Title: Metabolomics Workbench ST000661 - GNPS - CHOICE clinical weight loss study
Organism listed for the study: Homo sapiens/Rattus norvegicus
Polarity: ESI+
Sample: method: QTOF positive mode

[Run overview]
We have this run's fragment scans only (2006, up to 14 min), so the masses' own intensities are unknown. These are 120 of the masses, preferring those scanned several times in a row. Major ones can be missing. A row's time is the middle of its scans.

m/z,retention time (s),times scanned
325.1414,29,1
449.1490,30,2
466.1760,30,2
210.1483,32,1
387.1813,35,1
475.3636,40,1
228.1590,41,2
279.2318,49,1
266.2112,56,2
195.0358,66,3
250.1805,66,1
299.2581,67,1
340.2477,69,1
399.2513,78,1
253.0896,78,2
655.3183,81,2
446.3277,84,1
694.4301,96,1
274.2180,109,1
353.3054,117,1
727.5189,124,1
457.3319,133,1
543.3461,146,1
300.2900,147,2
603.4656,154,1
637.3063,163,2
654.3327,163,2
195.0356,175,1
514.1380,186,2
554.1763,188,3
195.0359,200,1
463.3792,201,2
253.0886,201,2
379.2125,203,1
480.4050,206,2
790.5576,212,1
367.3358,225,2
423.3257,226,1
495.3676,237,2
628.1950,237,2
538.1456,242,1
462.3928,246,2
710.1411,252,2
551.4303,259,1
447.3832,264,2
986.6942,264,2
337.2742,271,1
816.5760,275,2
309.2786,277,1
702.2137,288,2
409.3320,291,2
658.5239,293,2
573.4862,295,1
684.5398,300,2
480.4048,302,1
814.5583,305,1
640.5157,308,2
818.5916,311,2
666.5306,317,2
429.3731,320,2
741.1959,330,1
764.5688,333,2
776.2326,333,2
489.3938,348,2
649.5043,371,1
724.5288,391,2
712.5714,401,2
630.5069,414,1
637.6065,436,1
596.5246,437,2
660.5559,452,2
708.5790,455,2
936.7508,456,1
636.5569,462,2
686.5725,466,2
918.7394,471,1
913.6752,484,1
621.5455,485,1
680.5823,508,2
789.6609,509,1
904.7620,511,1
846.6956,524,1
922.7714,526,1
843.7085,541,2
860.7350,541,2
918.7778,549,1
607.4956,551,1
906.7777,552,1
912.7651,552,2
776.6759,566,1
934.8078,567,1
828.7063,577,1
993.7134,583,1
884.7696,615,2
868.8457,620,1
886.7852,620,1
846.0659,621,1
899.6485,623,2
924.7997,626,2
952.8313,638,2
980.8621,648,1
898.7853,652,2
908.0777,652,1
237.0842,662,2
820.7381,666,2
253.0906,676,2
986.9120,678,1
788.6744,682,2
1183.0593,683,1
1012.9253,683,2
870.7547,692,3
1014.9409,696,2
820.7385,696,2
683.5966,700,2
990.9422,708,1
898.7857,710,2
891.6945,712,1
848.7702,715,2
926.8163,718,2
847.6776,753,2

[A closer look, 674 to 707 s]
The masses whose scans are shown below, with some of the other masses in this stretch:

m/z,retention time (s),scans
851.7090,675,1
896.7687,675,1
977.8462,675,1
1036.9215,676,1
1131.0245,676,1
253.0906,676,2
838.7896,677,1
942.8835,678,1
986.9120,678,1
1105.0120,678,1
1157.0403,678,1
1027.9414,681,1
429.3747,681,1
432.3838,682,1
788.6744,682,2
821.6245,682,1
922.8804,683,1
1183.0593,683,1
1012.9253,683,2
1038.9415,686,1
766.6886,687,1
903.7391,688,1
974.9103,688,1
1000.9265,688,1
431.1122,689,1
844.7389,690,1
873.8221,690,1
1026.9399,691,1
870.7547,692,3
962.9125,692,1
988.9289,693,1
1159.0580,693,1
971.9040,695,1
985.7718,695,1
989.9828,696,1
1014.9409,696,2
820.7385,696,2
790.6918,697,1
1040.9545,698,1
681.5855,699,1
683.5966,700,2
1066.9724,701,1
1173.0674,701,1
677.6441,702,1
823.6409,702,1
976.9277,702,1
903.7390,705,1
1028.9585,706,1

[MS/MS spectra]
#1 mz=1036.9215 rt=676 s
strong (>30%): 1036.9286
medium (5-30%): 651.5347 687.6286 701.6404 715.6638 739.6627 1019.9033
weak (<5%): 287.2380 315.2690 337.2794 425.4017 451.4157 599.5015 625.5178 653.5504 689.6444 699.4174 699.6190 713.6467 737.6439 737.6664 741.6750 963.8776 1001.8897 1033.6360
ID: Likely formula C67H118O6 ([M+NH4]+, ion C67H122NO6+). Confidence 0.94. Class: Glycerolipids.
Annotated peaks:
- 1036.9286 C67H122NO6+ precursor
- 1019.9033 C67H119O6+ (loss of NH3)
- 1001.8897 C67H117O5+ (loss of H2O + NH3)
- 741.6750 C49H89O4+
- 739.6627 C49H87O4+
- 737.6664 C46H89O6+
- 737.6439 C49H85O4+
- 715.6638 C47H87O4+
- 713.6467 C47H85O4+
- 689.6444 C45H85O4+
- 687.6286 C45H83O4+
- 653.5504 C43H73O4+
- 651.5347 C43H71O4+
- 625.5178 C41H69O4+
- 451.4157 C29H55O3+
- 425.4017 C27H53O3+
- 315.2690 C22H35O+
- 287.2380 C20H31O+

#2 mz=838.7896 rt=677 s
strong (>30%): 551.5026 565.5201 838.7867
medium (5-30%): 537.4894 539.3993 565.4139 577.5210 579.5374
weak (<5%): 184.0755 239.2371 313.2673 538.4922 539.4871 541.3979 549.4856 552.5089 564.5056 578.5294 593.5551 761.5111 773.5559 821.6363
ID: triacylglycerol; TG 49:0; C52H100O6; [M+NH4]+.
Annotated peaks:
- 838.7867 C52H104NO6+ precursor
- 593.5551 C38H73O4+
- 579.5374 C37H71O4+
- 565.5201 C36H69O4+
- 551.5026 C35H67O4+
- 537.4894 C34H65O4+

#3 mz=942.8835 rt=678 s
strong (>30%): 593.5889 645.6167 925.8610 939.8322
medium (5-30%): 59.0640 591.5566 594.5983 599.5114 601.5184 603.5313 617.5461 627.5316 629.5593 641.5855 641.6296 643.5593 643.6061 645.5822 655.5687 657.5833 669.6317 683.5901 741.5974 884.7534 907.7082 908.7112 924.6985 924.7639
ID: Best ion formula, uncertain: C61H116NO5+.
Annotated peaks:
- 925.8610 C61H113O5+ (loss of NH3)
- 657.5833 C43H77O4+
- 645.6167 C43H81O3+
- 645.5822 C42H77O4+
- 643.6061 C43H79O3+
- 641.5855 C43H77O3+
- 601.5184 C39H69O4+
- 594.5983 C42H76N+
- 593.5889 C39H77O3+

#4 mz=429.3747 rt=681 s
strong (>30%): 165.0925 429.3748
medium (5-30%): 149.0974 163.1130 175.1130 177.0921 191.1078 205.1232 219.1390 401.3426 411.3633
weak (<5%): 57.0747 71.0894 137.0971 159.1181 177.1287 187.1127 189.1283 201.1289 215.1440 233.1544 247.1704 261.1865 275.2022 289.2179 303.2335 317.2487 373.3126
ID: The ion is C29H49O2+.

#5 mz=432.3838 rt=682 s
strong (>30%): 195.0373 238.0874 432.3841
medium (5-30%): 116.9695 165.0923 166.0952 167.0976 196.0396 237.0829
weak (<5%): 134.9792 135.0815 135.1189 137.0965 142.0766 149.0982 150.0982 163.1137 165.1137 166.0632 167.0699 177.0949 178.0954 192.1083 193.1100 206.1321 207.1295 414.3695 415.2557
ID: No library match. No formula scored well. Fragments with one fitting formula: 165.0923 C10H13O2+, 135.0815 C9H11O+.

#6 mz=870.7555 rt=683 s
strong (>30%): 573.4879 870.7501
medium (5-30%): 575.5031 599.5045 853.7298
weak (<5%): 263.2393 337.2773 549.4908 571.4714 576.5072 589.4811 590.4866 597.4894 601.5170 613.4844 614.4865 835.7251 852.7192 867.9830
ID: Level 3: TG 52:5 | C55H96O6 | [M+NH4]+.
Annotated peaks:
- 870.7501 C55H100NO6+ precursor
- 853.7298 C55H97O6+ (loss of NH3)
- 613.4844 C39H65O5+
- 599.5045 C39H67O4+
- 597.4894 C39H65O4+
- 575.5031 C37H67O4+
- 573.4879 C37H65O4+
- 571.4714 C37H63O4+
- 549.4908 C35H65O4+

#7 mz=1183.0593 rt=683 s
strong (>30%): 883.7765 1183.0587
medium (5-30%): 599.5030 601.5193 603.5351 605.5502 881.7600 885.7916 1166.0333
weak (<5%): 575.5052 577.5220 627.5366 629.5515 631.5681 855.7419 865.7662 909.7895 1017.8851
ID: Likely formula C75H136O8 ([M+NH4]+, ion C75H140NO8+). Confidence 0.94. Class: Glycerolipids.
Annotated peaks:
- 1183.0587 C75H140NO8+ precursor
- 1166.0333 C75H137O8+ (loss of NH3)
- 909.7895 C59H105O6+
- 885.7916 C57H105O6+
- 883.7765 C57H103O6+
- 881.7600 C57H101O6+
- 865.7662 C57H101O5+
- 855.7419 C55H99O6+

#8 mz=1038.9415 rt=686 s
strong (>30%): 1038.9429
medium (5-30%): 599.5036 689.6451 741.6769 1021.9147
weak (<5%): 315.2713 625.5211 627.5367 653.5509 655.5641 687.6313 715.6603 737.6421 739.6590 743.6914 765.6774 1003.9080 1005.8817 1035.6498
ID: Likely formula C67H120O6 ([M+NH4]+, ion C67H124NO6+). Confidence 0.93. Class: Glycerolipids.
Annotated peaks:
- 1038.9429 C67H124NO6+ precursor
- 1021.9147 C67H121O6+ (loss of NH3)
- 1003.9080 C67H119O5+ (loss of H2O + NH3)
- 765.6774 C51H89O4+
- 743.6914 C49H91O4+
- 741.6769 C49H89O4+
- 739.6590 C49H87O4+
- 715.6603 C47H87O4+
- 689.6451 C45H85O4+
- 655.5641 C43H75O4+
- 653.5509 C43H73O4+
- 627.5367 C41H71O4+
- 625.5211 C41H69O4+
- 599.5036 C39H67O4+

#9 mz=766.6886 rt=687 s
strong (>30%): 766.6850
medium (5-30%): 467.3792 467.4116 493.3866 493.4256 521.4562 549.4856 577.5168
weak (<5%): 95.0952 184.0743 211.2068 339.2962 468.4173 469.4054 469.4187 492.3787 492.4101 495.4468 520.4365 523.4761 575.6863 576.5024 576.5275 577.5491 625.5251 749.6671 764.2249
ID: triacylglycerol; TG 44:1; C47H88O6; [M+NH4]+.
Annotated peaks:
- 766.6850 C47H92NO6+ precursor
- 523.4761 C33H63O4+
- 521.4562 C33H61O4+
- 493.4256 C31H57O4+
- 467.4116 C29H55O4+

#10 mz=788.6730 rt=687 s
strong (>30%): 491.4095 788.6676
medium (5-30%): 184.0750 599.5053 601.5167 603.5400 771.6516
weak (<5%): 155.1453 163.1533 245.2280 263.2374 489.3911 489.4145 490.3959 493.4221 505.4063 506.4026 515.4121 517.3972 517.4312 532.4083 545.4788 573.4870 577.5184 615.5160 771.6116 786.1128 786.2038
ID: Lipid: TG 46:4 (C49H86O6, [M+NH4]+).
Annotated peaks:
- 771.6516 C49H87O6+ (loss of NH3)
- 599.5053 C39H67O4+ (loss of C10H23NO2)
- 573.4870 C37H65O4+
- 491.4095 C31H55O4+
- 263.2374 C18H31O+
- 245.2280 C18H29+

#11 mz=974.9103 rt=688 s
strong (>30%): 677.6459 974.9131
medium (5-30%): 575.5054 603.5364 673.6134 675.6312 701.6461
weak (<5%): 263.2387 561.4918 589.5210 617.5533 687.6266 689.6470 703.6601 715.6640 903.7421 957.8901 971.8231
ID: Lipid: TG 59:2 (C62H116O6, [M+NH4]+).
Annotated peaks:
- 974.9131 C62H120NO6+ precursor
- 715.6640 C47H87O4+
- 703.6601 C46H87O4+
- 701.6461 C46H85O4+
- 677.6459 C44H85O4+
- 675.6312 C44H83O4+
- 673.6134 C44H81O4+
- 603.5364 C39H71O4+
- 589.5210 C38H69O4+
- 575.5054 C37H67O4+

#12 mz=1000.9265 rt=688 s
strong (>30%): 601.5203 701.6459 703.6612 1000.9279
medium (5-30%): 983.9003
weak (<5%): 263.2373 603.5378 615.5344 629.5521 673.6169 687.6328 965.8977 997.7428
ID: [M+NH4]+ of TG 61:3, C64H118O6 (rule-based lipid annotation).
Annotated peaks:
- 1000.9279 C64H122NO6+ precursor
- 983.9003 C64H119O6+ (loss of NH3)
- 703.6612 C46H87O4+
- 701.6459 C46H85O4+
- 601.5203 C39H69O4+

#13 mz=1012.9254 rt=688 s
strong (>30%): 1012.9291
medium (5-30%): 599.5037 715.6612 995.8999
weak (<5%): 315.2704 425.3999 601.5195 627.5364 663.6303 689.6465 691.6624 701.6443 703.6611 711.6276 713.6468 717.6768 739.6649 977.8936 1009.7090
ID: Level 3: TG 62:4 | C65H118O6 | [M+NH4]+.
Annotated peaks:
- 1012.9291 C65H122NO6+ precursor
- 995.8999 C65H119O6+ (loss of NH3)
- 739.6649 C49H87O4+
- 717.6768 C47H89O4+
- 715.6612 C47H87O4+
- 713.6468 C47H85O4+
- 703.6611 C46H87O4+
- 701.6443 C46H85O4+
- 691.6624 C45H87O4+
- 689.6465 C45H85O4+
- 663.6303 C43H83O4+
- 627.5364 C41H71O4+
- 601.5195 C39H69O4+
- 599.5037 C39H67O4+

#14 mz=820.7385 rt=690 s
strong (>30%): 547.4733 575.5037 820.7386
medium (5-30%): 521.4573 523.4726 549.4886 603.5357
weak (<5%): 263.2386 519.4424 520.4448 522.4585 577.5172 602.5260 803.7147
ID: Level 3: TG 48:2 | C51H94O6 | [M+NH4]+. Only the total of carbons and double bonds is known.
Annotated peaks:
- 820.7386 C51H98NO6+ precursor
- 803.7147 C51H95O6+ (loss of NH3)
- 603.5357 C39H71O4+
- 575.5037 C37H67O4+
- 549.4886 C35H65O4+
- 547.4733 C35H63O4+
- 523.4726 C33H63O4+
- 521.4573 C33H61O4+
- 519.4424 C33H59O4+

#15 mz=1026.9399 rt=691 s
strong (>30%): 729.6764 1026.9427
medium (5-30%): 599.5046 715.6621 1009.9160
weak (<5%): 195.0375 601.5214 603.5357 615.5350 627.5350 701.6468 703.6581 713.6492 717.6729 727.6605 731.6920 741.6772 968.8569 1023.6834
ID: Likely formula C66H120O6 ([M+NH4]+, ion C66H124NO6+). Confidence 0.92.
Annotated peaks:
- 1026.9427 C66H124NO6+ precursor
- 1009.9160 C66H121O6+ (loss of NH3)
- 729.6764 C48H89O4+
- 727.6605 C48H87O4+
- 715.6621 C47H87O4+
- 713.6492 C47H85O4+
- 703.6581 C46H87O4+
- 701.6468 C46H85O4+
- 627.5350 C41H71O4+
- 603.5357 C39H71O4+
- 601.5214 C39H69O4+
- 599.5046 C39H67O4+

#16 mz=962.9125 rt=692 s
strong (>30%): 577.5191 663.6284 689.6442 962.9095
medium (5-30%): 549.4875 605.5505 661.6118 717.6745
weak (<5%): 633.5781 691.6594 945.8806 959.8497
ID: Level 3: TG 58:1 | C61H116O6 | [M+NH4]+.
Annotated peaks:
- 962.9095 C61H120NO6+ precursor
- 717.6745 C47H89O4+
- 689.6442 C45H85O4+
- 663.6284 C43H83O4+
- 661.6118 C43H81O4+
- 605.5505 C39H73O4+
- 577.5191 C37H69O4+
- 549.4875 C35H65O4+

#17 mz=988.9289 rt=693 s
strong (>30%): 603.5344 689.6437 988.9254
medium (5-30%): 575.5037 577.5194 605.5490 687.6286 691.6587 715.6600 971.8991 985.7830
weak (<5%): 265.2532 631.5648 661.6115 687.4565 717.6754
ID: [M+NH4]+ of TG 60:2, C63H118O6 (rule-based lipid annotation). Only the total of carbons and double bonds is known.
Annotated peaks:
- 988.9254 C63H122NO6+ precursor
- 971.8991 C63H119O6+ (loss of NH3)
- 717.6754 C47H89O4+
- 715.6600 C47H87O4+
- 691.6587 C45H87O4+
- 689.6437 C45H85O4+
- 687.6286 C45H83O4+
- 605.5490 C39H73O4+
- 603.5344 C39H71O4+
- 577.5194 C37H69O4+
- 575.5037 C37H67O4+

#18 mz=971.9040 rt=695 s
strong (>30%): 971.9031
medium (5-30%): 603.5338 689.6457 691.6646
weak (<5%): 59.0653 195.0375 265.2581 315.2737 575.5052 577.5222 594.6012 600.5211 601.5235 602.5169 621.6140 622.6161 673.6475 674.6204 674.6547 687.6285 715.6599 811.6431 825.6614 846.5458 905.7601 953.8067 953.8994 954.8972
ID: Appears at about the same time as scan 17, and the two masses fit one molecule, C63H118O6, as [M+NH4]+ there and [M+H]+ here. That would make the ion C63H119O6+.
Annotated peaks:
- 971.9031 C63H119O6+ precursor
- 954.8972 C63H118O5+•
- 715.6599 C47H87O4+
- 691.6646 C45H87O4+
- 689.6457 C45H85O4+
- 687.6285 C45H83O4+
- 673.6475 C45H85O3+
- 603.5338 C39H71O4+
- 601.5235 C39H69O4+
- 577.5222 C37H69O4+
- 575.5052 C37H67O4+

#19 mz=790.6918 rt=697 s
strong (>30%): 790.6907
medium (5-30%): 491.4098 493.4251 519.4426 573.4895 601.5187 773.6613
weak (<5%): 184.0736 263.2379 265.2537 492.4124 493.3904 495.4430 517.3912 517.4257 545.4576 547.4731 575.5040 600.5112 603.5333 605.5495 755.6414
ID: Level 3: TG 46:3 | C49H88O6 | [M+NH4]+.
Annotated peaks:
- 790.6907 C49H92NO6+ precursor
- 605.5495 C39H73O4+ (loss of C10H19NO2)
- 603.5333 C39H71O4+ (loss of C10H21NO2)
- 601.5187 C39H69O4+ (loss of C10H23NO2)
- 575.5040 C37H67O4+
- 573.4895 C37H65O4+
- 547.4731 C35H63O4+
- 545.4576 C35H61O4+
- 519.4426 C33H59O4+
- 517.4257 C33H57O4+
- 493.4251 C31H57O4+
- 493.3904 C30H53O5+
- 491.4098 C31H55O4+
- 263.2379 C18H31O+

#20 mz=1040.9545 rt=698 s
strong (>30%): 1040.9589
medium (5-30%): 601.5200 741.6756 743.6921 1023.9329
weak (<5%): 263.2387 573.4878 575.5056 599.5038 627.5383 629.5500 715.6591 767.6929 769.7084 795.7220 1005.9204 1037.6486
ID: Best ion formula, uncertain: C67H126NO6+.
Annotated peaks:
- 1040.9589 C67H126NO6+ precursor
- 1023.9329 C67H123O6+ (loss of NH3)
- 769.7084 C51H93O4+
- 767.6929 C51H91O4+
- 743.6921 C49H91O4+
- 741.6756 C49H89O4+
- 715.6591 C47H87O4+
- 627.5383 C41H71O4+
- 601.5200 C39H69O4+
- 599.5038 C39H67O4+
- 573.4878 C37H65O4+

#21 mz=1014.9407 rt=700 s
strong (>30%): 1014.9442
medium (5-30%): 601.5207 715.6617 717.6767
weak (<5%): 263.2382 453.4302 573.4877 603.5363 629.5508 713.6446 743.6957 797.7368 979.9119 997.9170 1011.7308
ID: Level 3: TG 62:3 | C65H120O6 | [M+NH4]+.
Annotated peaks:
- 1014.9442 C65H124NO6+ precursor
- 997.9170 C65H121O6+ (loss of NH3)
- 717.6767 C47H89O4+
- 715.6617 C47H87O4+
- 601.5207 C39H69O4+

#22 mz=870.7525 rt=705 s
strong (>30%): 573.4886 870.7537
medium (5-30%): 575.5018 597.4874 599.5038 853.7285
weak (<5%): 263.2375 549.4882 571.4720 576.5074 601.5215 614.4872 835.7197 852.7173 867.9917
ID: Level 3: TG 52:5 | C55H96O6 | [M+NH4]+.
Annotated peaks:
- 870.7537 C55H100NO6+ precursor
- 853.7285 C55H97O6+ (loss of NH3)
- 601.5215 C39H69O4+
- 599.5038 C39H67O4+
- 597.4874 C39H65O4+
- 575.5018 C37H67O4+
- 573.4886 C37H65O4+
- 571.4720 C37H63O4+
- 549.4882 C35H65O4+

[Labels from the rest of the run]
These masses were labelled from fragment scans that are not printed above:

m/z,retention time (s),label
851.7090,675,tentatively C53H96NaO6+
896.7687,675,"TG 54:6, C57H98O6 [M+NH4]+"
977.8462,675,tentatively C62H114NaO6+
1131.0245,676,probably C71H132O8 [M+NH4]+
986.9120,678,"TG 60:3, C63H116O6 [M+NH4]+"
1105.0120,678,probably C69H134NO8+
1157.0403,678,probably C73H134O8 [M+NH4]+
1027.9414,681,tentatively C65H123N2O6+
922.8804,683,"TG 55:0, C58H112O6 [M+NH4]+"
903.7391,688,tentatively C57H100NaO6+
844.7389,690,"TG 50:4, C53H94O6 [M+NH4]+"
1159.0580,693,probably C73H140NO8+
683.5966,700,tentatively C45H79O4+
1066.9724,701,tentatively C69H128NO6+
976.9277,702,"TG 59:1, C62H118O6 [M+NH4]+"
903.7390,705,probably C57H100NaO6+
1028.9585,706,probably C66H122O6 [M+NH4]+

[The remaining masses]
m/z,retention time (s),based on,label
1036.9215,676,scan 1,probably C67H118O6 [M+NH4]+
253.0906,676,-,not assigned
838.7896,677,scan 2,"TG 49:0, C52H100O6 [M+NH4]+"
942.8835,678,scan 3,tentatively C61H116NO5+
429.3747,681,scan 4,probably C29H49O2+
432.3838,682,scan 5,not assigned
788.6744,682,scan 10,"TG 46:4, C49H86O6 [M+NH4]+"
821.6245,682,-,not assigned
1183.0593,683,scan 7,probably C75H136O8 [M+NH4]+
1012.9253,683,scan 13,"TG 62:4, C65H118O6 [M+NH4]+"
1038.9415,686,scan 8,probably C67H120O6 [M+NH4]+
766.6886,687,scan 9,"TG 44:1, C47H88O6 [M+NH4]+"
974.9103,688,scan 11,"TG 59:2, C62H116O6 [M+NH4]+"
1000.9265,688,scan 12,"TG 61:3, C64H118O6 [M+NH4]+"
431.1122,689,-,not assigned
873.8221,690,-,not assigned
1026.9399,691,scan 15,probably C66H120O6 [M+NH4]+
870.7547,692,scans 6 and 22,"TG 52:5, C55H96O6 [M+NH4]+"
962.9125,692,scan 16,"TG 58:1, C61H116O6 [M+NH4]+"
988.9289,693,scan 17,"TG 60:2, C63H118O6 [M+NH4]+"
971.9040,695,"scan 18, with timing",probably [M+H]+ of the molecule that gives 988.9289 (TG 60:2)
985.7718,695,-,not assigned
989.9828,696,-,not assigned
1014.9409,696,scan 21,"TG 62:3, C65H120O6 [M+NH4]+"
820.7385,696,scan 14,"TG 48:2, C51H94O6 [M+NH4]+"
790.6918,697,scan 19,"TG 46:3, C49H88O6 [M+NH4]+"
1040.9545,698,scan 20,tentatively C67H126NO6+
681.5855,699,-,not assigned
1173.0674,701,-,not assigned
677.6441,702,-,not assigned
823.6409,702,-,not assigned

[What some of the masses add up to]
- At 693 s, 2 masses probably come from one molecule, TG 60:2 (C63H118O6): 988.9289 [M+NH4]+ and 971.9040 [M+H]+.